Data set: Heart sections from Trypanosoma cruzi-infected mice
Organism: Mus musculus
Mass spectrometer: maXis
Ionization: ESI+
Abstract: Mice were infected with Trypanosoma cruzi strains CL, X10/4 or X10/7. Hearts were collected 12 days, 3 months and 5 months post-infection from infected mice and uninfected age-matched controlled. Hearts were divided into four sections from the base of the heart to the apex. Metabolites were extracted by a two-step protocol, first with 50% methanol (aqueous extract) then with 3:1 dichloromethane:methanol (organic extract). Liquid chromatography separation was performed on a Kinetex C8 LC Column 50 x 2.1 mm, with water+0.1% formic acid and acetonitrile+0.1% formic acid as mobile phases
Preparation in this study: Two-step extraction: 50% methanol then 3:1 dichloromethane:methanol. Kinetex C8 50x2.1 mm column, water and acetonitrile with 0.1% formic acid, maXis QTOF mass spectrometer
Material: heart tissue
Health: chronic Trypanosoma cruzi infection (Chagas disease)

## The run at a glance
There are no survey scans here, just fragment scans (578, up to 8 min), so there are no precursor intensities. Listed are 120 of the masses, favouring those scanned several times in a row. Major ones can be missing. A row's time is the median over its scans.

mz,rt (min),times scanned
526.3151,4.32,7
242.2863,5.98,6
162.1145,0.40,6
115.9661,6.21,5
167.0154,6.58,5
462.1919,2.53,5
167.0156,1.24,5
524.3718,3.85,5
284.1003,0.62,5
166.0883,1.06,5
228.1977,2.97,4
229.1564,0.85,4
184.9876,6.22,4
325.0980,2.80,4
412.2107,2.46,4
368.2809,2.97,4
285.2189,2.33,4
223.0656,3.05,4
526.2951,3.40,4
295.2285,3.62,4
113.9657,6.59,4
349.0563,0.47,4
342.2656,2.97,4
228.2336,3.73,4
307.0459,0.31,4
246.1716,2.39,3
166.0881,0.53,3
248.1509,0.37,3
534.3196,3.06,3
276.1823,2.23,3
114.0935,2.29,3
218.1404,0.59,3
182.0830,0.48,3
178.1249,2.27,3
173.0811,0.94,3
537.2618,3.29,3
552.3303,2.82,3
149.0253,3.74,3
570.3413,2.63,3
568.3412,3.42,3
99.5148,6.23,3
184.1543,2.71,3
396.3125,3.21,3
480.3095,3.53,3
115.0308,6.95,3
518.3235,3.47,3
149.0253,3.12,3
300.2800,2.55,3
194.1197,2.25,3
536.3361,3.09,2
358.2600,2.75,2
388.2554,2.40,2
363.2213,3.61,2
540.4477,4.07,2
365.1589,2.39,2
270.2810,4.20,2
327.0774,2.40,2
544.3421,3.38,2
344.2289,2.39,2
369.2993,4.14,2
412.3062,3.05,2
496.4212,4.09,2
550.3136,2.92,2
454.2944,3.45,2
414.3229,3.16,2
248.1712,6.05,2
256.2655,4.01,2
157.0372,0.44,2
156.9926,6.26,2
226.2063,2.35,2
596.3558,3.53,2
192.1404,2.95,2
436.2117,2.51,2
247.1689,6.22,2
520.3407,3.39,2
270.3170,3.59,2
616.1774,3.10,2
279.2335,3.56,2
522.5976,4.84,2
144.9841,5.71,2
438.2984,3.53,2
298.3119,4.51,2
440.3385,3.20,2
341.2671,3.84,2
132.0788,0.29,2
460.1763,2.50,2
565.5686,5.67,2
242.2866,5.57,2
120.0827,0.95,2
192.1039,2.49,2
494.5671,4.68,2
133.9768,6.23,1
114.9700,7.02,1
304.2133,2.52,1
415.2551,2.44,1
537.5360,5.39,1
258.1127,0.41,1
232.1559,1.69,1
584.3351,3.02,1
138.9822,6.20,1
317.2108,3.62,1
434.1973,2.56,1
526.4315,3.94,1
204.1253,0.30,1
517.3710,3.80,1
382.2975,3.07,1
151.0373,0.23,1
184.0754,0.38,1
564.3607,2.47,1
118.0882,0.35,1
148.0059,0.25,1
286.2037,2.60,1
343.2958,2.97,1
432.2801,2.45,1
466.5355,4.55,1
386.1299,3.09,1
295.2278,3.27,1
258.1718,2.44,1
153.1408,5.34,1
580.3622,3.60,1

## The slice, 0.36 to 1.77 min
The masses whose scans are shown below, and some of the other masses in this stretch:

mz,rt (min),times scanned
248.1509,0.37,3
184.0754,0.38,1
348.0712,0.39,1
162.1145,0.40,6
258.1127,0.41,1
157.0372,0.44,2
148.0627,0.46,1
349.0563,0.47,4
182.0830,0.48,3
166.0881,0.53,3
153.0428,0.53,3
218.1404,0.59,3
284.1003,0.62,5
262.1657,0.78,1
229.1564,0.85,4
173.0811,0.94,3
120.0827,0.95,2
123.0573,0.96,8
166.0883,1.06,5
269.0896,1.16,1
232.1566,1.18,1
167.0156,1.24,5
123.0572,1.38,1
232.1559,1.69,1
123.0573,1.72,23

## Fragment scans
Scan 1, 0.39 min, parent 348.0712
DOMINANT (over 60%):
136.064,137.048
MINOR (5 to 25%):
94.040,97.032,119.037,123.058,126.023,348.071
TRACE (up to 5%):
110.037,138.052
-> Likely adenosine 5'-monophosphate, Nc1ncnc2c1ncn2C1OC(COP(=O)(O)O)C(O)C1O (C10H14N5O7P, [M+H]+). (p = 0.70). Likely class: Purine nucleotides.
Structure candidates for C10H14N5O7P [M+H]+, most likely first:
  adenosine 5'-monophosphate, Nc1ncnc2c1ncn2C1OC(COP(=O)(O)O)C(O)C1O 70%
  2'-Adenylic acid, Nc1ncnc2c1ncn2C1OC(CO)C(O)C1OP(=O)(O)O 4%
  3'-AMP, Nc1ncnc2c1ncn2C1OC(CO)C(OP(=O)(O)O)C1O 3%
  other 23%

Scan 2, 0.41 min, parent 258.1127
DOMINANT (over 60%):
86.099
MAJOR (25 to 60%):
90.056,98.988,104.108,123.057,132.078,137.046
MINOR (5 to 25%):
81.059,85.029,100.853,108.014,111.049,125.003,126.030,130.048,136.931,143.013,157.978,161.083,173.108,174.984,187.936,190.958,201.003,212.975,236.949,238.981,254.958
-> Composition C8H21NO6P+; not identified further. A better scan would help confirm this. (p = 0.93).
Assigned peaks:
  85.029 C4H5O2+
  90.056 C3H8NO2+
  104.108 C5H14NO+
  130.048 C5H8NO3+

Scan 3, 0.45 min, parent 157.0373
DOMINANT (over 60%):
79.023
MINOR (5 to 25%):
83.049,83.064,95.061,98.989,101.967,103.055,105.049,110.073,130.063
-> Possibly a dimer of the ion at 79.023.

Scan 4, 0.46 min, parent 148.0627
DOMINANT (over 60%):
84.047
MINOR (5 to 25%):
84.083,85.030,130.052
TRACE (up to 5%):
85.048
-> Neutral losses: H2O to 130.052, CH2O2 + H2O to 84.047. Small ions: 85.030 C4H5O2+.

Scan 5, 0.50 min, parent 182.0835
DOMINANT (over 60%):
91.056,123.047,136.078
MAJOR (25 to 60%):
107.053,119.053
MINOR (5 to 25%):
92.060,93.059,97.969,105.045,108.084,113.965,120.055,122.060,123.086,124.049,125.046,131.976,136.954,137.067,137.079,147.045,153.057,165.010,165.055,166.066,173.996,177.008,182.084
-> Neutral losses: CH2O2 to 136.078, C2H2O3 to 108.084. Formula candidates: C6H16NO3S+ 0.57. If right, neutral C6H15NO3S, [M+H]+. Under C6H16NO3S+: assigned product ions: 153.057 C5H13O3S+, 136.078 C5H14NOS+, 123.047 C4H11O2S+, 119.053 C5H11OS+, 107.053 C4H11OS+, 91.056 C4H11S+.

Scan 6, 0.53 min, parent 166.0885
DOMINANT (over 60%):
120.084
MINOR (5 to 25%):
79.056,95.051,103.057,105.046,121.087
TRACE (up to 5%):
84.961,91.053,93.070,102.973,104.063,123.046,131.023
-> Neutral losses: CH2O2 to 120.084. Small ions: 95.051 C6H7O+. Formula candidates: C6H16NO2S+ 0.10.

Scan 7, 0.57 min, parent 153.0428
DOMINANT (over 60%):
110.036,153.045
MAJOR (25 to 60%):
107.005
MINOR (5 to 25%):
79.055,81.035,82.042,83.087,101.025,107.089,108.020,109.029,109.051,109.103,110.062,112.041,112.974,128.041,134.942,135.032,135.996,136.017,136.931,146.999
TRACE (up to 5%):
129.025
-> Neutral losses: NH3 to 136.017, H2O to 135.032. Small ions: 112.041 C5H6NO2+, 81.035 C5H5O+, 79.055 C6H7+.

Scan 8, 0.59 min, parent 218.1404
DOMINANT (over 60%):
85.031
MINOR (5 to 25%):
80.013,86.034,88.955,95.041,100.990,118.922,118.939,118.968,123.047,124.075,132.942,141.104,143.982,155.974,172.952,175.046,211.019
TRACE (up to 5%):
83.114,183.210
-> Composition C10H20NO4+; not identified further. A better scan would help confirm this. Much of the strong signal is not assigned to this ion.

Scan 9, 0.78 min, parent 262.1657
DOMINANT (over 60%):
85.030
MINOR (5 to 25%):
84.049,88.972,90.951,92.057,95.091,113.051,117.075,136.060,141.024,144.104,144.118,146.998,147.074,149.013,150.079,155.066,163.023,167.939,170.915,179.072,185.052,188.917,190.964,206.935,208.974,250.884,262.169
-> Tentative composition C12H24NO5+. A better scan would help confirm this. Much of the strong signal is not assigned to this ion.

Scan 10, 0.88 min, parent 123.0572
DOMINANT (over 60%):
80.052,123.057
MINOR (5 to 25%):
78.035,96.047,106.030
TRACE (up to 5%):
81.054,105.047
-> Tentative composition C4H12O2P+. May be an in-source fragment. Much of the strong signal is not assigned to this ion.

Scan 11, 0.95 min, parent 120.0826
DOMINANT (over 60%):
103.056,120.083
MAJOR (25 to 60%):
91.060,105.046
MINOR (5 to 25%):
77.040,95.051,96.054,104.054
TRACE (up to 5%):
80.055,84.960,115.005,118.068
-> Neutral losses: NH3 to 103.056.

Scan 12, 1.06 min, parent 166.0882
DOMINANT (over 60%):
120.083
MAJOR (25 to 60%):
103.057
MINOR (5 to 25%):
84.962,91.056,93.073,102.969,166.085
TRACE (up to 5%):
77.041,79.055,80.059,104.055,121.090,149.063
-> Tentative composition C9H12NO2+. A better scan would help confirm this.

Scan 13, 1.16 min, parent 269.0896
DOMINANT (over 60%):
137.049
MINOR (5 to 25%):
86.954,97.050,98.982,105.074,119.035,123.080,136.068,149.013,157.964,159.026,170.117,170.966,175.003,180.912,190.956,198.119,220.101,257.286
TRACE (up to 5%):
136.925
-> C10H13N4O5+; most likely C10H12N4O5 as [M+H]+. No structure assigned. A better scan would help confirm this. (p = 0.87).
Assigned peaks:
  123.080 C8H11O+
Structure candidates for C10H12N4O5 [M+H]+, most likely first:
  Allopurinol riboside, OCC1OC(n2ncc3c(O)ncnc32)C(O)C1O 40%
  Inosine, O=c1nc[nH]c2c1ncn2C1OC(CO)C(O)C1O 5%
  other 55%

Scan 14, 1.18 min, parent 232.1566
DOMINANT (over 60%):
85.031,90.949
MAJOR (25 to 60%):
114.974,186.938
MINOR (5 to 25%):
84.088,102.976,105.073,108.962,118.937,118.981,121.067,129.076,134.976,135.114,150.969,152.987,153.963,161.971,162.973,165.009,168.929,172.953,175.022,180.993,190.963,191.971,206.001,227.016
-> Composition C11H22NO4+; not identified further. A better scan would help confirm this. Much of the strong signal is not assigned to this ion.

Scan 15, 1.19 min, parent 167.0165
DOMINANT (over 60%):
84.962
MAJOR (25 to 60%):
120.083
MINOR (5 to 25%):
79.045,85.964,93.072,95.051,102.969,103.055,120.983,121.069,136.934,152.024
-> Likely inorganic or metal-containing ion. A better scan would help confirm this. (p = 0.67)

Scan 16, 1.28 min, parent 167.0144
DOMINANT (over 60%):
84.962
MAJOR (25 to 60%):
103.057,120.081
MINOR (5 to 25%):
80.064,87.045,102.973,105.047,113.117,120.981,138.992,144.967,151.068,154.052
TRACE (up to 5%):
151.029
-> Likely inorganic or metal-containing ion. A better scan would help confirm this. (p = 0.76)

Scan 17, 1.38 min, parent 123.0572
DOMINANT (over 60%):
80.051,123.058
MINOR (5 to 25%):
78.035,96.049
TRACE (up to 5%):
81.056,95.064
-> Neutral losses: HNCO to 80.051, CH3NO to 78.035.

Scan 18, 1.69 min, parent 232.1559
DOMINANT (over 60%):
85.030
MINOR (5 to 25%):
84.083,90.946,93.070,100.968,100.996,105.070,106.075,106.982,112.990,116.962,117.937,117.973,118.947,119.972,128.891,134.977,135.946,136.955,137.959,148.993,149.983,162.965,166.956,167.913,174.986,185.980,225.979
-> Composition C11H22NO4+; not identified further. A better scan would help confirm this. Much of the strong signal is not assigned to this ion.

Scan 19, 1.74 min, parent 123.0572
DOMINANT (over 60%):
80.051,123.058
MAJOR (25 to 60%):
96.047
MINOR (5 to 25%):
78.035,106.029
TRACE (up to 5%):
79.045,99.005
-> Neutral losses: HCN to 96.047, HNCO to 80.051, CH3NO to 78.035. Small ions: 80.051 C5H6N+.

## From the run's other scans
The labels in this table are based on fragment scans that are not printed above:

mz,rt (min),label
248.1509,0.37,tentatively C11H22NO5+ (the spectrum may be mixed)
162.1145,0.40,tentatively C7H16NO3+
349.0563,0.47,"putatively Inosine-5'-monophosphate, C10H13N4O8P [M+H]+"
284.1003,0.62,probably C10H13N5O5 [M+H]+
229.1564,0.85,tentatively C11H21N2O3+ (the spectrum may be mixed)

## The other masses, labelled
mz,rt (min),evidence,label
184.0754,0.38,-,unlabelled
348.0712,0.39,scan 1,"likely adenosine 5'-monophosphate, C10H14N5O7P [M+H]+"
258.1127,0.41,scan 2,probably C8H21NO6P+
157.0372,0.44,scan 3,unlabelled
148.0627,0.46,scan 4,unlabelled
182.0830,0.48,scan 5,unlabelled
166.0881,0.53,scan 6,unlabelled
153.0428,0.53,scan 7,unlabelled
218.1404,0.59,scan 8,probably C10H20NO4+ (the spectrum may be mixed)
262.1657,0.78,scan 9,tentatively C12H24NO5+ (the spectrum may be mixed)
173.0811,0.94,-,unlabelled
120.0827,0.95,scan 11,unlabelled
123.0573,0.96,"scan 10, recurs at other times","tentatively C4H12O2P+ (the spectrum may be mixed) (perhaps background, or a peak's tail)"
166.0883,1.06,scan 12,tentatively C9H12NO2+
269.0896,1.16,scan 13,probably C10H12N4O5 [M+H]+
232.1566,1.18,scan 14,probably C11H22NO4+ (the spectrum may be mixed)
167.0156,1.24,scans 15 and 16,probably an inorganic or metal-containing ion
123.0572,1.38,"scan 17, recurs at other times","unlabelled (perhaps background, or a peak's tail)"
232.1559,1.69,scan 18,probably C11H22NO4+ (the spectrum may be mixed)
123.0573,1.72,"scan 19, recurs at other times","unlabelled (perhaps background, or a peak's tail)"